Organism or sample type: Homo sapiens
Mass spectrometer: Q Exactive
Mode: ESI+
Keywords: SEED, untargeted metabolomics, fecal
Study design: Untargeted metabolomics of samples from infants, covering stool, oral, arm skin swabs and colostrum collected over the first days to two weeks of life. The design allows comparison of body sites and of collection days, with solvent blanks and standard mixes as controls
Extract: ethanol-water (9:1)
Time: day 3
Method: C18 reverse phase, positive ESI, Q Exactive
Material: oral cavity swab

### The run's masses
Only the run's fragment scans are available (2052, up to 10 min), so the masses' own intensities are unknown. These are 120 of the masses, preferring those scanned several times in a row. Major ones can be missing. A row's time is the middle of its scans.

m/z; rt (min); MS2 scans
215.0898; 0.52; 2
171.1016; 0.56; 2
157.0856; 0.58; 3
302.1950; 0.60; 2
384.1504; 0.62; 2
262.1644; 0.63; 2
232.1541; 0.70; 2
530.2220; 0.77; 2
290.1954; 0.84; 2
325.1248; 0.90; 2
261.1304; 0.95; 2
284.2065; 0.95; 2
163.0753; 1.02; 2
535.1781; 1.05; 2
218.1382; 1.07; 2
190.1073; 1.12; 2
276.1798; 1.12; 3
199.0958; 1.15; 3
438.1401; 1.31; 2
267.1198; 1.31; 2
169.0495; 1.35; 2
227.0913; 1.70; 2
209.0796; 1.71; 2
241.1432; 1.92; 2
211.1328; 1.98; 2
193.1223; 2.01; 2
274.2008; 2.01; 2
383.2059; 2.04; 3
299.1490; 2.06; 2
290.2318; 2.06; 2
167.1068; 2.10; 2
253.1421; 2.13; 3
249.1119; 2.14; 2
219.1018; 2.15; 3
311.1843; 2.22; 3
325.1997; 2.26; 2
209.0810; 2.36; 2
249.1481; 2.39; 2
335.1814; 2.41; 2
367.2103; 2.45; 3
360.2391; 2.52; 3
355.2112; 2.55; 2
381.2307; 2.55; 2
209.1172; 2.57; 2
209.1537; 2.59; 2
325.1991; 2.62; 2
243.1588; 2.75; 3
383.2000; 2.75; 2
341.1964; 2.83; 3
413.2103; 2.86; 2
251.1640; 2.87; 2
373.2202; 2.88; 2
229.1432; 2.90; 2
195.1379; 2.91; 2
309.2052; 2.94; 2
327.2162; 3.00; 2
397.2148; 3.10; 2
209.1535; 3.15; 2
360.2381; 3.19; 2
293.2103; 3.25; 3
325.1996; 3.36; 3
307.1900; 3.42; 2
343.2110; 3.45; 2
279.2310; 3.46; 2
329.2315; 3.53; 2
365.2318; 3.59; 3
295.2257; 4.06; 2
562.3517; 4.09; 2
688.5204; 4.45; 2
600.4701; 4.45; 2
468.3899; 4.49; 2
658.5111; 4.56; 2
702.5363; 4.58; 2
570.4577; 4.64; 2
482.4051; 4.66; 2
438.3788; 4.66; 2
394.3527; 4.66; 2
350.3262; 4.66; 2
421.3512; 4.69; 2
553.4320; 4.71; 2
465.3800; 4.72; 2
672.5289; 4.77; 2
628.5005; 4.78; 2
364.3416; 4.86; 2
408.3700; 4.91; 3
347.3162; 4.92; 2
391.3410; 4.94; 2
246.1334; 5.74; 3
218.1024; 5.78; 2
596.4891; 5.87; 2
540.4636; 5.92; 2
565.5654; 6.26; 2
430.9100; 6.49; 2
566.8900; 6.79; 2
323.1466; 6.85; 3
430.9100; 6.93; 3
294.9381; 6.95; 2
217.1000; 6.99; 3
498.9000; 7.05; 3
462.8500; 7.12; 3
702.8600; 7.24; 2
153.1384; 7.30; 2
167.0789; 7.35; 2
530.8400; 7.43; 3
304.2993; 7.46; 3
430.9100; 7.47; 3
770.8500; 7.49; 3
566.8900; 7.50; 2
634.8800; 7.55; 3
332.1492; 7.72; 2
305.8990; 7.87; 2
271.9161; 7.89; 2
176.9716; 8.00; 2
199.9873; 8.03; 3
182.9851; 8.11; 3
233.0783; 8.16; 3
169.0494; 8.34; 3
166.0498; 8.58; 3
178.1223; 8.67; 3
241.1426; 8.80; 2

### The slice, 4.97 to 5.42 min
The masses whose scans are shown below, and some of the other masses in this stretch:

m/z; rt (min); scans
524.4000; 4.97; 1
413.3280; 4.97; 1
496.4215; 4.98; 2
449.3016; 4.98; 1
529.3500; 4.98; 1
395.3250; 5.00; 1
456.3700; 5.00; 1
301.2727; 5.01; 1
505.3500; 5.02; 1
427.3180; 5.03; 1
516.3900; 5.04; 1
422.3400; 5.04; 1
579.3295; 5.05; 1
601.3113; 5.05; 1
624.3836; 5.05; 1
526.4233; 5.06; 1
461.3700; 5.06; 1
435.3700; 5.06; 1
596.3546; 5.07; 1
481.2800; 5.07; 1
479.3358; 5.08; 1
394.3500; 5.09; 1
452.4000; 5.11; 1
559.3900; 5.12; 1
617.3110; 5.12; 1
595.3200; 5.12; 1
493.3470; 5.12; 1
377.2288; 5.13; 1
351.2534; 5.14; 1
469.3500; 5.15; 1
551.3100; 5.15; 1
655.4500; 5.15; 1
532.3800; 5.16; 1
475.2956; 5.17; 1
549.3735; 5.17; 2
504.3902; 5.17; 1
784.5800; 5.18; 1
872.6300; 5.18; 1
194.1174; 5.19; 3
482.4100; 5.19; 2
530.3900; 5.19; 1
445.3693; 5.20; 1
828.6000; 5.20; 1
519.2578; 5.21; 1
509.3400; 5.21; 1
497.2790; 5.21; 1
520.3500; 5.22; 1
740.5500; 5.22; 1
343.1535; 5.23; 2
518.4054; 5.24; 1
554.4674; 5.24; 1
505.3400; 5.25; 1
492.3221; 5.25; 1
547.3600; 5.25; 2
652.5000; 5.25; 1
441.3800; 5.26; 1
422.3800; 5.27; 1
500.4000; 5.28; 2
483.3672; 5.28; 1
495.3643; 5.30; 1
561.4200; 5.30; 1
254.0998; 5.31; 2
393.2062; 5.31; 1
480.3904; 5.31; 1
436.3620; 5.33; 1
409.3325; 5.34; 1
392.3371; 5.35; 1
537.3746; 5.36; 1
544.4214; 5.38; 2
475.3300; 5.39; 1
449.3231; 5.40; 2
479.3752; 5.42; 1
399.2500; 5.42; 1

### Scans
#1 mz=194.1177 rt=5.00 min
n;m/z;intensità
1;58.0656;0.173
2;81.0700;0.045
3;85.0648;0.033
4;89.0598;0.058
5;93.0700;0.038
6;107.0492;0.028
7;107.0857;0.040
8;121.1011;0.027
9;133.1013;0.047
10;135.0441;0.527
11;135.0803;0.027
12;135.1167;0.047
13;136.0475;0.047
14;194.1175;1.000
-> Ion formula C11H16NO2+; adduct and structure open.
Candidates for C11H16NO2 [M]+, with the chance of each:
(4-carboxyphenyl)methyl-trimethylazanium, C[N+](C)(C)Cc1ccc(C(=O)O)cc1 (0.15)
something else (0.85)
Assigned peaks:
58.0656 = C3H8N+
81.0700 = C6H9+
85.0648 = C5H9O+
93.0700 = C7H9+
107.0492 = C7H7O+
107.0857 = C8H11+
135.0441 = C8H7O2+
135.1167 = C10H15+
194.1175 = C11H16NO2+ precursor

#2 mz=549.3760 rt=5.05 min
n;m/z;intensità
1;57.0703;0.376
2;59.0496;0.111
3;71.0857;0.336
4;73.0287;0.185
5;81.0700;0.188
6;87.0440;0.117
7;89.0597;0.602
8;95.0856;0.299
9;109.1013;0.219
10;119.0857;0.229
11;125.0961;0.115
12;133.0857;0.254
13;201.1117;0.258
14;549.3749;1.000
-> Likely formula C30H54O7 ([M+Na]+, ion C30H54NaO7+). This ion alone may not settle the call.
Assigned peaks:
57.0703 = C4H9+
59.0496 = C3H7O+
71.0857 = C5H11+
73.0287 = C3H5O2+
81.0700 = C6H9+
87.0440 = C4H7O2+
95.0856 = C7H11+
109.1013 = C8H13+
119.0857 = C9H11+
201.1117 = C10H17O4+
549.3749 = C30H54NaO7+ precursor

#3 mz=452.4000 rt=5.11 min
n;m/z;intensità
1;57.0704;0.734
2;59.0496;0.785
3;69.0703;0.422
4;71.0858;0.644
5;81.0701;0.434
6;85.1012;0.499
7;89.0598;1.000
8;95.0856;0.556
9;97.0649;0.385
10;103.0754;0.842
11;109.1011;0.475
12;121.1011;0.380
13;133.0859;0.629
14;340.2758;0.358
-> Fragments with one fitting formula: 95.0856 C7H11+, 89.0598 C4H9O2+, 85.1012 C6H13+, 81.0701 C6H9+, 71.0858 C5H11+, 69.0703 C5H9+, 59.0496 C3H7O+, 57.0704 C4H9+.

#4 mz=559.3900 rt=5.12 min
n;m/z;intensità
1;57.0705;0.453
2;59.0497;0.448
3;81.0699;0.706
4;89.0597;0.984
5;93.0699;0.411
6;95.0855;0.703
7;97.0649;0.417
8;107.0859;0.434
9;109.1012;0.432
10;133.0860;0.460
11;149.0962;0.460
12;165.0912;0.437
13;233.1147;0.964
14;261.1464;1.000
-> Fragments with one fitting formula: 109.1012 C8H13+, 107.0859 C8H11+, 95.0855 C7H11+, 93.0699 C7H9+, 89.0597 C4H9O2+, 81.0699 C6H9+, 59.0497 C3H7O+, 57.0705 C4H9+.

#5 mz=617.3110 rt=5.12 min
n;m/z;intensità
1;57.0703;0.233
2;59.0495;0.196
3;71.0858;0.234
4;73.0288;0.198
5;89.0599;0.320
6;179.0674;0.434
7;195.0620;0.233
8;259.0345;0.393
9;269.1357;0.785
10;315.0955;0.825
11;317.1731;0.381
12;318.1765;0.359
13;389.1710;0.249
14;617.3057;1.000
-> Fragments with one fitting formula: 89.0599 C4H9O2+, 73.0288 C3H5O2+, 71.0858 C5H11+, 59.0495 C3H7O+, 57.0703 C4H9+.

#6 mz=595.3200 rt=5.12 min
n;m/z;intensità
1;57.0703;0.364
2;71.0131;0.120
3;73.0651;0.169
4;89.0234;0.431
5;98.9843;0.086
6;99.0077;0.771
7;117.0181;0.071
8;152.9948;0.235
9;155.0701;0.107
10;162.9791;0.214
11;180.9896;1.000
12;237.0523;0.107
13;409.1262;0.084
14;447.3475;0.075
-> Ion formula probably C28H52O11P+.
Assigned peaks:
57.0703 = C4H9+
71.0131 = C3H3O2+
73.0651 = C4H9O+
89.0234 = C3H5O3+
98.9843 = H4O4P+
99.0077 = C4H3O3+
117.0181 = C4H5O4+
152.9948 = C3H6O5P+
155.0701 = C8H11O3+
162.9791 = C4H4O5P+
180.9896 = C4H6O6P+
237.0523 = C8H14O6P+
409.1262 = C16H26O10P+

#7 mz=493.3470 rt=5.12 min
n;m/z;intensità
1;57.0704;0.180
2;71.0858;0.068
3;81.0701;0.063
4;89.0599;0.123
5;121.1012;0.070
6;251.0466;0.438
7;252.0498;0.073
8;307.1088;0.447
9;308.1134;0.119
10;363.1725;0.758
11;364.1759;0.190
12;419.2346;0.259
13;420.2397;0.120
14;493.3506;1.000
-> Fragments with one fitting formula: 89.0599 C4H9O2+, 81.0701 C6H9+, 71.0858 C5H11+, 57.0704 C4H9+.

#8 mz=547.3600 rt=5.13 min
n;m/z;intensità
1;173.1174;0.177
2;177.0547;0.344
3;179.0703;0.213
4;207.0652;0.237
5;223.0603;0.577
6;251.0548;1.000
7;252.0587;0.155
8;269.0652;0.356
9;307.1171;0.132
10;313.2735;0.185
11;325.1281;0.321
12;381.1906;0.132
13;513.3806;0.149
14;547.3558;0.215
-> Ion formula probably C30H52NaO7+. This spectrum alone may not be enough to confirm it.
Assigned peaks:
173.1174 = C9H17O3+
177.0547 = C10H9O3+
179.0703 = C10H11O3+
207.0652 = C11H11O4+
223.0603 = C11H11O5+
307.1171 = C14H20NaO6+
313.2735 = C19H37O3+
547.3558 = C30H52NaO7+ precursor

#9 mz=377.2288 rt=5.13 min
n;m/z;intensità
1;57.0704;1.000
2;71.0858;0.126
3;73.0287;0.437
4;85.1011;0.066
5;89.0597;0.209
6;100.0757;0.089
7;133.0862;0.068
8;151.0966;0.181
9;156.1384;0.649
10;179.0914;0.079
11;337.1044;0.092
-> Fragments with one fitting formula: 89.0597 C4H9O2+, 85.1011 C6H13+, 73.0287 C3H5O2+, 71.0858 C5H11+, 57.0704 C4H9+.

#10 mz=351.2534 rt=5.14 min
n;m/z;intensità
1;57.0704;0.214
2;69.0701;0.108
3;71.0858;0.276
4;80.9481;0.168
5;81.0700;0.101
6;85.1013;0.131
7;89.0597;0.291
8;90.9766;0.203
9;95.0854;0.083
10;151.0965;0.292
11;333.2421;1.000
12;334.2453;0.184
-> Ion formula C21H35O4+; adduct and structure open.
Assigned peaks:
57.0704 = C4H9+
69.0701 = C5H9+
71.0858 = C5H11+
81.0700 = C6H9+
85.1013 = C6H13+
95.0854 = C7H11+
151.0965 = C6H15O4+
333.2421 = C21H33O3+

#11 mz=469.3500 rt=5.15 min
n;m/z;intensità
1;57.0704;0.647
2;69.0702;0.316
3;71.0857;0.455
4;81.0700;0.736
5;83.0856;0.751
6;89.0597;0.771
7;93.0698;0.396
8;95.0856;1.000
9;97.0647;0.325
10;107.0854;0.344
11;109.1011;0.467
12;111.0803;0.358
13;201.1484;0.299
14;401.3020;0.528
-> Ion formula probably C27H49O6+. This scan alone may not settle the call.
Assigned peaks:
57.0704 = C4H9+
69.0702 = C5H9+
71.0857 = C5H11+
81.0700 = C6H9+
83.0856 = C6H11+
93.0698 = C7H9+
95.0856 = C7H11+
97.0647 = C6H9O+
107.0854 = C8H11+
109.1011 = C8H13+
111.0803 = C7H11O+
201.1484 = C11H21O3+
401.3020 = C26H41O3+

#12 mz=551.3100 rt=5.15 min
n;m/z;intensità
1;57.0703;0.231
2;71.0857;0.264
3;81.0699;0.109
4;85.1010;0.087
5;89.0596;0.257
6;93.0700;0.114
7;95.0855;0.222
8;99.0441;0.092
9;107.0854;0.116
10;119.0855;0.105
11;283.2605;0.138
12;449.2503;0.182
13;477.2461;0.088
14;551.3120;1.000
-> Fragments with one fitting formula: 119.0855 C9H11+, 107.0854 C8H11+, 95.0855 C7H11+, 93.0700 C7H9+, 89.0596 C4H9O2+, 85.1010 C6H13+, 81.0699 C6H9+, 71.0857 C5H11+, 57.0703 C4H9+.

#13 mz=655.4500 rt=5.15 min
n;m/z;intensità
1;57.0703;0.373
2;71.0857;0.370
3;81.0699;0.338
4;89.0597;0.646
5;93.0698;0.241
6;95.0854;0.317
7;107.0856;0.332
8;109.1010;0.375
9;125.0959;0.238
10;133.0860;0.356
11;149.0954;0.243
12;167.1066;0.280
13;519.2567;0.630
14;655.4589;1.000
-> Fragments with one fitting formula: 107.0856 C8H11+, 95.0854 C7H11+, 89.0597 C4H9O2+, 81.0699 C6H9+, 71.0857 C5H11+, 57.0703 C4H9+.

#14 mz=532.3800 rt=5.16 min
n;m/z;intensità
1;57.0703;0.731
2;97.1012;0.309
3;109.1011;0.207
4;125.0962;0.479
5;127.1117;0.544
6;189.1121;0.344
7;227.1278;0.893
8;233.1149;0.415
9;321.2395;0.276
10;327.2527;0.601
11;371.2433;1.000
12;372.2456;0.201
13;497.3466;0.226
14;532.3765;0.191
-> Ion formula probably C28H54NO8+.
Assigned peaks:
57.0703 = C4H9+
97.1012 = C7H13+
109.1011 = C8H13+
127.1117 = C8H15O+
189.1121 = C9H17O4+
227.1278 = C12H19O4+
327.2527 = C19H35O4+
371.2433 = C20H35O6+
497.3466 = C28H49O7+

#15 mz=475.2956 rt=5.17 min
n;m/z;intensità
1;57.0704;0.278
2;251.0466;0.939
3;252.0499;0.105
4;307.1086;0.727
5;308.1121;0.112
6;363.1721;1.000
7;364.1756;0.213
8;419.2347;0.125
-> Likely formula C28H43O4P ([M+H]+, ion C28H44O4P+).
Assigned peaks:
57.0704 = C4H9+
251.0466 = C12H12O4P+
307.1086 = C16H20O4P+
363.1721 = C20H28O4P+
419.2347 = C24H36O4P+

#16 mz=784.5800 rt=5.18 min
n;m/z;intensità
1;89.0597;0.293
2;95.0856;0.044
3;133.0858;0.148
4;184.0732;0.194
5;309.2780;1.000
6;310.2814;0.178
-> Likely formula C40H78O13 ([M+NH4]+, ion C40H82NO13+). This scan alone may not settle the call.
Candidates for C40H78O13 [M+NH4]+, with the chance of each:
CCCCCCCCC=CCCCCCCCC(=O)OCCOCCOCCOCCOCCOCCOCCOCCOCCOCCOCCO (in silico) (0.16)
something else (0.84)
Assigned peaks:
89.0597 = C4H9O2+
95.0856 = C7H11+
309.2780 = C20H37O2+

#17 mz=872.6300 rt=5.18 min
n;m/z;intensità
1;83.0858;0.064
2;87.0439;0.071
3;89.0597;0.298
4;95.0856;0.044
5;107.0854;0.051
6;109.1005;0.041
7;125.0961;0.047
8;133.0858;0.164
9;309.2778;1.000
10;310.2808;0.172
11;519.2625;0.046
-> Likely formula C44H86O15 ([M+NH4]+, ion C44H90NO15+).
Candidates for C44H86O15 [M+NH4]+, with the chance of each:
CCCCCCCCC=CCCCCCCCC(=O)OCCOCCOCCOCCOCCOCCOCCOCCOCCOCCOCCOCCOCCO (in silico) (0.20)
something else (0.80)
Assigned peaks:
83.0858 = C6H11+
87.0439 = C4H7O2+
89.0597 = C4H9O2+
95.0856 = C7H11+
107.0854 = C8H11+
109.1005 = C8H13+
309.2778 = C20H37O2+
519.2625 = C21H43O14+

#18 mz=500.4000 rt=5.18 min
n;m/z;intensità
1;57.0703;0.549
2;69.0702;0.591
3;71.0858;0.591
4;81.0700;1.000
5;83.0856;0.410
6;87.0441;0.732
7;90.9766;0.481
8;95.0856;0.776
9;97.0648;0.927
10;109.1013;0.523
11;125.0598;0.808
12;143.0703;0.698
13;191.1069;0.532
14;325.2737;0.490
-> Fragments with one fitting formula: 109.1013 C8H13+, 95.0856 C7H11+, 87.0441 C4H7O2+, 83.0856 C6H11+, 81.0700 C6H9+, 71.0858 C5H11+, 69.0702 C5H9+, 57.0703 C4H9+.

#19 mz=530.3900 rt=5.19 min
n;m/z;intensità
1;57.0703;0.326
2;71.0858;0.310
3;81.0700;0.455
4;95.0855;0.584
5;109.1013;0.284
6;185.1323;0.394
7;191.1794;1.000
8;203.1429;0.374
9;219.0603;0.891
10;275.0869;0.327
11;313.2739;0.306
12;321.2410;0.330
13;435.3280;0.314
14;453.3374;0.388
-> Fragments with one fitting formula: 109.1013 C8H13+, 95.0855 C7H11+, 81.0700 C6H9+, 71.0858 C5H11+, 57.0703 C4H9+.

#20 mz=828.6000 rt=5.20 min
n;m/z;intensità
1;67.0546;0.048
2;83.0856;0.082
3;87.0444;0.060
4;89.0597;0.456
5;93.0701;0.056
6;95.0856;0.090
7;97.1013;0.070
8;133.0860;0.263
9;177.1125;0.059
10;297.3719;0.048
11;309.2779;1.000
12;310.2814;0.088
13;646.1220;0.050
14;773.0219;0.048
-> Tentatively CCCCCCCCC=CCCCCCCCC(=O)OCCOCCOCCOCCOCCOCCOCCOCCOCCOCCOCCOCCO or a related isomer (C42H82O14, [M+NH4]+).
Assigned peaks:
67.0546 = C5H7+
83.0856 = C6H11+
87.0444 = C4H7O2+
89.0597 = C4H9O2+
93.0701 = C7H9+
95.0856 = C7H11+
97.1013 = C7H13+
177.1125 = C8H17O4+
309.2779 = C20H37O2+

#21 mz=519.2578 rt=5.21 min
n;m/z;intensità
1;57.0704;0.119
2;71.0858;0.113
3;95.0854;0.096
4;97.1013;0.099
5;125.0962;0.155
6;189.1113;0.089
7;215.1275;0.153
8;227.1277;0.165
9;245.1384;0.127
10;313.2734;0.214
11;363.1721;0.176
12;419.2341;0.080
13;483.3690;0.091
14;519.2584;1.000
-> Elutes with scan 15, and together they fit one molecule, C28H43O4P, as [M+H]+ there and [M+2Na-H]+ here. Without that clue: Fragments with one fitting formula: 97.1013 C7H13+, 71.0858 C5H11+, 57.0704 C4H9+.

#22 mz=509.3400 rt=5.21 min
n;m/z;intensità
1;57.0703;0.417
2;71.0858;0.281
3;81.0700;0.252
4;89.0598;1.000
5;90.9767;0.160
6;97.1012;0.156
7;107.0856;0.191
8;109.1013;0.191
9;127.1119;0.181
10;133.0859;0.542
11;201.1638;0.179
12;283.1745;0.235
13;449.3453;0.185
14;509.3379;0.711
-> Fragments with one fitting formula: 109.1013 C8H13+, 107.0856 C8H11+, 97.1012 C7H13+, 89.0598 C4H9O2+, 81.0700 C6H9+, 71.0858 C5H11+, 57.0703 C4H9+.

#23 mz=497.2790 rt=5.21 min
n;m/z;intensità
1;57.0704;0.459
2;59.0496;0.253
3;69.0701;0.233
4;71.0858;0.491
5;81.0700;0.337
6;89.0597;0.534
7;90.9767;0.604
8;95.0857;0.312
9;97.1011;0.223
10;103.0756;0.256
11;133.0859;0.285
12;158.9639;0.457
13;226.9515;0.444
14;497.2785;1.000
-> Comes out with scan 15, and the two masses fit one molecule, C28H43O4P, as [M+H]+ there and [M+Na]+ here. That would make the ion C28H43NaO4P+.
Assigned peaks:
57.0704 = C4H9+
59.0496 = C3H7O+
69.0701 = C5H9+
71.0858 = C5H11+
81.0700 = C6H9+
95.0857 = C7H11+
97.1011 = C7H13+
497.2785 = C28H43NaO4P+ precursor

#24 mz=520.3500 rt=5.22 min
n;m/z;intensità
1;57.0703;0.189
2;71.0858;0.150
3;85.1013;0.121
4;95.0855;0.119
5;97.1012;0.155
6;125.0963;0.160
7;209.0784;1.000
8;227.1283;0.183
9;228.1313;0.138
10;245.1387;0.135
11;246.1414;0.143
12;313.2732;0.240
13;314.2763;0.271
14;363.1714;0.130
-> Fragments with one fitting formula: 97.1012 C7H13+, 95.0855 C7H11+, 85.1013 C6H13+, 71.0858 C5H11+, 57.0703 C4H9+.

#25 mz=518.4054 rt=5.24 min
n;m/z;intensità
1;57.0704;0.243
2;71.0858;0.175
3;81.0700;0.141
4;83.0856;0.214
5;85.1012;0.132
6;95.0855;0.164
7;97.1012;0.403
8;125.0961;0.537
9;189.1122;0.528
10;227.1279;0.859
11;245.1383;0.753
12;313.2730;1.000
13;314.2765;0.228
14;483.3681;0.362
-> Ion formula probably C28H56NO7+.
Assigned peaks:
57.0704 = C4H9+
71.0858 = C5H11+
81.0700 = C6H9+
83.0856 = C6H11+
85.1012 = C6H13+
95.0855 = C7H11+
97.1012 = C7H13+
189.1122 = C9H17O4+
227.1279 = C12H19O4+
245.1383 = C12H21O5+
313.2730 = C19H37O3+
483.3681 = C28H51O6+

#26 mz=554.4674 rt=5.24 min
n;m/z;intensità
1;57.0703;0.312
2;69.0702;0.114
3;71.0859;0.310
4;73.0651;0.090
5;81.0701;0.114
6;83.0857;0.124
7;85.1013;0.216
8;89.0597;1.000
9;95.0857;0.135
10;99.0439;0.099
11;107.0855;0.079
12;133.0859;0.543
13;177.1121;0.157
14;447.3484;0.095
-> Likely formula C29H60O8 ([M+NH4]+, ion C29H64NO8+). This scan alone may not settle the call.
Candidates for C29H60O8 [M+NH4]+, with the chance of each:
CCCCCCCCCCCCCCCOCCOCCOCCOCCOCCOCCOCCO (0.27)
something else (0.73)
Assigned peaks:
57.0703 = C4H9+
69.0702 = C5H9+
71.0859 = C5H11+
73.0651 = C4H9O+
81.0701 = C6H9+
83.0857 = C6H11+
85.1013 = C6H13+
95.0857 = C7H11+
99.0439 = C5H7O2+
107.0855 = C8H11+

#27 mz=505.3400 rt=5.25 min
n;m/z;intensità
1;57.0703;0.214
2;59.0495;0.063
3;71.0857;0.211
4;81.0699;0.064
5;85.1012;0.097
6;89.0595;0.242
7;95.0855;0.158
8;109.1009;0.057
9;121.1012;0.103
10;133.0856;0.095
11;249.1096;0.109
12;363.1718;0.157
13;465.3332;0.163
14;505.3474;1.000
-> Fragments with one fitting formula: 95.0855 C7H11+, 89.0595 C4H9O2+, 85.1012 C6H13+, 81.0699 C6H9+, 71.0857 C5H11+, 59.0495 C3H7O+, 57.0703 C4H9+.

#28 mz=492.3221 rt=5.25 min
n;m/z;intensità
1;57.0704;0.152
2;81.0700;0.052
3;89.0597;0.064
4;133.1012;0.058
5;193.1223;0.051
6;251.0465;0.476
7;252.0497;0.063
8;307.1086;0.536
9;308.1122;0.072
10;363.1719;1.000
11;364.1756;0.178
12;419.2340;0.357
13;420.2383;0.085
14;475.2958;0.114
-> Tentatively bis(2,4-ditert-butylphenyl) hydrogen phosphate, CC(C)(C)c1ccc(OP(=O)(O)Oc2ccc(C(C)(C)C)cc2C(C)(C)C)c(C(C)(C)C)c1 (C28H43O4P, [M+NH4]+). Class: Organic phosphoric acids and derivatives.
Candidates for C28H43O4P [M+NH4]+, with the chance of each:
bis(2,4-ditert-butylphenyl) hydrogen phosphate, CC(C)(C)c1ccc(OP(=O)(O)Oc2ccc(C(C)(C)C)cc2C(C)(C)C)c(C(C)(C)C)c1 (0.62)
bis(2,6-ditert-butylphenyl) hydrogen phosphate, CC(C)(C)c1cccc(C(C)(C)C)c1OP(=O)(O)Oc1c(C(C)(C)C)cccc1C(C)(C)C (0.04)
bis(3,5-ditert-butylphenyl) hydrogen phosphate, CC(C)(C)c1cc(OP(=O)(O)Oc2cc(C(C)(C)C)cc(C(C)(C)C)c2)cc(C(C)(C)C)c1 (0.03)
something else (0.31)
Assigned peaks:
57.0704 = C4H9+
81.0700 = C6H9+
251.0465 = C12H12O4P+
307.1086 = C16H20O4P+
363.1719 = C20H28O4P+
419.2340 = C24H36O4P+
475.2958 = C28H44O4P+

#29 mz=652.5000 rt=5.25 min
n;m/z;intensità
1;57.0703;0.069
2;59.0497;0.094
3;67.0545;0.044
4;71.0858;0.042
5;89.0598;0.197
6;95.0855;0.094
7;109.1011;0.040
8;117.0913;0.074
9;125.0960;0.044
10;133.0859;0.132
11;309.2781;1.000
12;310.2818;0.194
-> Tentatively CCCCCCCCC=CCCCCCCCC(=O)OCCOCCOCCOCCOCCOCCOCCOCCO or a related isomer (C34H66O10, [M+NH4]+).
Assigned peaks:
57.0703 = C4H9+
59.0497 = C3H7O+
67.0545 = C5H7+
71.0858 = C5H11+
95.0855 = C7H11+
109.1011 = C8H13+
117.0913 = C6H13O2+
309.2781 = C20H37O2+

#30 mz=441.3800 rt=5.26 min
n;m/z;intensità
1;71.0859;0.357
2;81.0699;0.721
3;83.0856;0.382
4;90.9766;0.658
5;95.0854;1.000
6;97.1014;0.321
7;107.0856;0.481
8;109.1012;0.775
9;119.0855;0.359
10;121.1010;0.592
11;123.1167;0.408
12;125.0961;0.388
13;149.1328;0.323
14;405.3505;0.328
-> Tentative formulas, best first: C24H49N4O3+, score 0.13. Fragments with one fitting formula: 149.1328 C11H17+, 123.1167 C9H15+, 119.0855 C9H11+, 109.1012 C8H13+, 107.0856 C8H11+, 97.1014 C7H13+, 95.0854 C7H11+, 83.0856 C6H11+, 81.0699 C6H9+, 71.0859 C5H11+.

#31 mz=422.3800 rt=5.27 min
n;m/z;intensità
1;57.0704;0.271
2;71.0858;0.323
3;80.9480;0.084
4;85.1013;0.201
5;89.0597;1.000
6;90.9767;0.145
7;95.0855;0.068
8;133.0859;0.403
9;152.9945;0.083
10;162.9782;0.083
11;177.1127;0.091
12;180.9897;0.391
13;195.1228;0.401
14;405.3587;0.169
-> Tentatively 2-[2-[2-(2-pentadecoxyethoxy)ethoxy]ethoxy]ethanol, CCCCCCCCCCCCCCCOCCOCCOCCOCCO or a related isomer (C23H48O5, [M+NH4]+).
Assigned peaks:
57.0704 = C4H9+
71.0858 = C5H11+
85.1013 = C6H13+
95.0855 = C7H11+
195.1228 = C8H19O5+
405.3587 = C23H49O5+

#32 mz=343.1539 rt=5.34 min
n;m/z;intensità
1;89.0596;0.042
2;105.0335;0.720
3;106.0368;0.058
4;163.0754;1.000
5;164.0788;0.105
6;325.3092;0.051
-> Tentatively Di(propylene glycol) dibenzoate, CC(COCC(C)OC(=O)c1ccccc1)OC(=O)c1ccccc1 (C20H22O5, [M+H]+).
Candidates for C20H22O5 [M+H]+, with the chance of each:
Di(propylene glycol) dibenzoate, CC(COCC(C)OC(=O)c1ccccc1)OC(=O)c1ccccc1 (0.60)
2-(2-benzoyloxypropoxy)propyl benzoate, CC(COC(=O)c1ccccc1)OCC(C)OC(=O)c1ccccc1 (0.11)
3-(3-benzoyloxypropoxy)propyl benzoate, O=C(OCCCOCCCOC(=O)c1ccccc1)c1ccccc1 (0.10)
2-(1-benzoyloxypropan-2-yloxy)propyl benzoate, CC(COC(=O)c1ccccc1)OC(C)COC(=O)c1ccccc1 (0.09)
something else (0.10)
Assigned peaks:
105.0335 = C7H5O+
163.0754 = C10H11O2+

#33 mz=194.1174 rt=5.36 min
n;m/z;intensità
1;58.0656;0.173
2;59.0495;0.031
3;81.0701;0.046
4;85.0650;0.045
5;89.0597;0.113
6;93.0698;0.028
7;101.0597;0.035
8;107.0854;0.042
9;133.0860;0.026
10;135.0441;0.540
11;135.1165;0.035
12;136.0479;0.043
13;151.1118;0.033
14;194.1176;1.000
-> Ion formula C11H16NO2+; adduct and structure open.
Candidates for C11H16NO2 [M]+, with the chance of each:
(4-carboxyphenyl)methyl-trimethylazanium, C[N+](C)(C)Cc1ccc(C(=O)O)cc1 (0.15)
something else (0.85)
Assigned peaks:
58.0656 = C3H8N+
59.0495 = C3H7O+
81.0701 = C6H9+
85.0650 = C5H9O+
93.0698 = C7H9+
101.0597 = C5H9O2+
107.0854 = C8H11+
135.0441 = C8H7O2+
135.1165 = C10H15+
151.1118 = C10H15O+
194.1176 = C11H16NO2+ precursor

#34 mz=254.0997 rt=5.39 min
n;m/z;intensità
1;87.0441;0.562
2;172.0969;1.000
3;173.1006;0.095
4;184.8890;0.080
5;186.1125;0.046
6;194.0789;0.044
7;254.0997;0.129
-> Tentatively 2-[acetyl(2-acetyloxyethyl)amino]ethyl acetate, CC(=O)OCCN(CCOC(C)=O)C(C)=O (C10H17NO5, [M+Na]+). Class: Carboxylic acids and derivatives.
Candidates for C10H17NO5 [M+Na]+, with the chance of each:
2-[acetyl(2-acetyloxyethyl)amino]ethyl acetate, CC(=O)OCCN(CCOC(C)=O)C(C)=O (0.65)
something else (0.35)
Assigned peaks:
87.0441 = C4H7O2+
172.0969 = C8H14NO3+
186.1125 = C9H16NO3+
194.0789 = C8H13NNaO3+
254.0997 = C10H17NNaO5+ precursor

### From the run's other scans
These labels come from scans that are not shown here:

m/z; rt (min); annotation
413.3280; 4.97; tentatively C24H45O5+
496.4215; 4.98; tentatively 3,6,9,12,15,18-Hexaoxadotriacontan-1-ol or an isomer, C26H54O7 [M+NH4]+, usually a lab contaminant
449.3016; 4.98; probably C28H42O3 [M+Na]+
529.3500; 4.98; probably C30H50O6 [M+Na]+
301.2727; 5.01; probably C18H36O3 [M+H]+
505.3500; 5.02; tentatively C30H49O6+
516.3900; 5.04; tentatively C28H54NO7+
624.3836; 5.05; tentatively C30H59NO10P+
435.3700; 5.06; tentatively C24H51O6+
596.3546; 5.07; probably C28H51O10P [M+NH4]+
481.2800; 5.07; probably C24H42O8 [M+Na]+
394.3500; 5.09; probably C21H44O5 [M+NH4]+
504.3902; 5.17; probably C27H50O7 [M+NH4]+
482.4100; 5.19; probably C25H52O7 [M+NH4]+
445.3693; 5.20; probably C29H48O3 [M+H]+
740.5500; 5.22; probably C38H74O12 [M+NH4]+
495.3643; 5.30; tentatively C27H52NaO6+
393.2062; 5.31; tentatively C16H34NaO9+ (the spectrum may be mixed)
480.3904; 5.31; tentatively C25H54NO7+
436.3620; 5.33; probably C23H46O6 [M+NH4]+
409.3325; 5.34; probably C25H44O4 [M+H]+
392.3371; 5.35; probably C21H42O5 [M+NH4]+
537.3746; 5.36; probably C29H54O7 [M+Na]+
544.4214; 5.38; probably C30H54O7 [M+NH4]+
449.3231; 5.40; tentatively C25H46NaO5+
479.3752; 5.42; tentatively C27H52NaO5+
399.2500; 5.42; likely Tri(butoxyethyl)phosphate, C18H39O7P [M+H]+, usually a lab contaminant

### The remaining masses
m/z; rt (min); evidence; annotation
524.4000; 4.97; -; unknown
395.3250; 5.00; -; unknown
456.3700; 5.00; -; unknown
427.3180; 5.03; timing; probably [M+H]+ of the molecule that gives 449.3016 (C28H42O3)
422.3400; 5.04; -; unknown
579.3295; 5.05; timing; probably [M+H]+ of the molecule that gives 596.3546 (C28H51O10P)
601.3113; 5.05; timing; probably [M+Na]+ of the molecule that gives 596.3546 (C28H51O10P)
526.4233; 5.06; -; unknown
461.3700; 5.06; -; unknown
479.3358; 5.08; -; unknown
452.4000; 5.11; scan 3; unknown
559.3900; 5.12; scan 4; unknown
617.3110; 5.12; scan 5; unknown
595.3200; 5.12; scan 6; tentatively C28H52O11P+
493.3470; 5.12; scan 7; unknown
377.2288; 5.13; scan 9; unknown
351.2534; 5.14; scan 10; C21H35O4+
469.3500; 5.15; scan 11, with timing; probably [M+H-H2O]+ of the molecule that gives 504.3902 (C27H50O7)
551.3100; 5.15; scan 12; unknown
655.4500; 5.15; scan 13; unknown
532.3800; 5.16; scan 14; tentatively C28H54NO8+
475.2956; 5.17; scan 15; probably C28H43O4P [M+H]+
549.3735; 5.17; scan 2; probably C30H54O7 [M+Na]+
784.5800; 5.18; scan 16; probably C40H78O13 [M+NH4]+
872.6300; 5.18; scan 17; probably C44H86O15 [M+NH4]+
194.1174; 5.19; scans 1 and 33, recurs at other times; C11H16NO2+ (perhaps background, or a peak's tail)
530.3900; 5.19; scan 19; unknown
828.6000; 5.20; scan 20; tentatively CCCCCCCCC=CCCCCCCCC(=O)OCCOCCOCCOCCOCCOCCOCCOCCOCCOCCOCCOCCO or an isomer, C42H82O14 [M+NH4]+, usually a lab contaminant
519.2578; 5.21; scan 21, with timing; probably [M+2Na-H]+ of the molecule that gives 492.3221 (C28H43O4P), usually a lab contaminant
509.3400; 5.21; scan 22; unknown
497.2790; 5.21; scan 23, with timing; probably [M+Na]+ of the molecule that gives 492.3221 (C28H43O4P), usually a lab contaminant
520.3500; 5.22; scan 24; unknown
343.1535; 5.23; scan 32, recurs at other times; tentatively Di(propylene glycol) dibenzoate, C20H22O5 [M+H]+, usually a lab contaminant (perhaps background, or a peak's tail)
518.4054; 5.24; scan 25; tentatively C28H56NO7+
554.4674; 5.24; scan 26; probably C29H60O8 [M+NH4]+
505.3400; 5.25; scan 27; unknown
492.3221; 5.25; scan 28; tentatively bis(2,4-ditert-butylphenyl) hydrogen phosphate, C28H43O4P [M+NH4]+, usually a lab contaminant
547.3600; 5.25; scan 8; tentatively C30H52NaO7+
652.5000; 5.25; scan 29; tentatively CCCCCCCCC=CCCCCCCCC(=O)OCCOCCOCCOCCOCCOCCOCCOCCO or an isomer, C34H66O10 [M+NH4]+, usually a lab contaminant
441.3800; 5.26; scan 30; unknown
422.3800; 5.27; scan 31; tentatively 2-[2-[2-(2-pentadecoxyethoxy)ethoxy]ethoxy]ethanol or an isomer, C23H48O5 [M+NH4]+, usually a lab contaminant
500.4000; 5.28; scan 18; unknown
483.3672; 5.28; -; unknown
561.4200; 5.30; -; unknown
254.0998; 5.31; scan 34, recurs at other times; tentatively 2-[acetyl(2-acetyloxyethyl)amino]ethyl acetate, C10H17NO5 [M+Na]+, usually a lab contaminant (perhaps background, or a peak's tail)
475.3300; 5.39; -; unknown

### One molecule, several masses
- At 4.98 min, 2 masses probably come from one molecule, C28H42O3: 449.3016 [M+Na]+ and 427.3180 [M+H]+.
- At 5.07 min, 3 masses probably come from one molecule, C28H51O10P: 596.3546 [M+NH4]+, 579.3295 [M+H]+ and 601.3113 [M+Na]+.
- At 5.17 min, 2 masses probably come from one molecule, C27H50O7: 504.3902 [M+NH4]+ and 469.3500 [M+H-H2O]+.
- At 5.25 min, 3 masses probably come from one molecule, tentatively bis(2,4-ditert-butylphenyl) hydrogen phosphate (C28H43O4P), usually a lab contaminant: 492.3221 [M+NH4]+, 497.2790 [M+Na]+ and 519.2578 [M+2Na-H]+.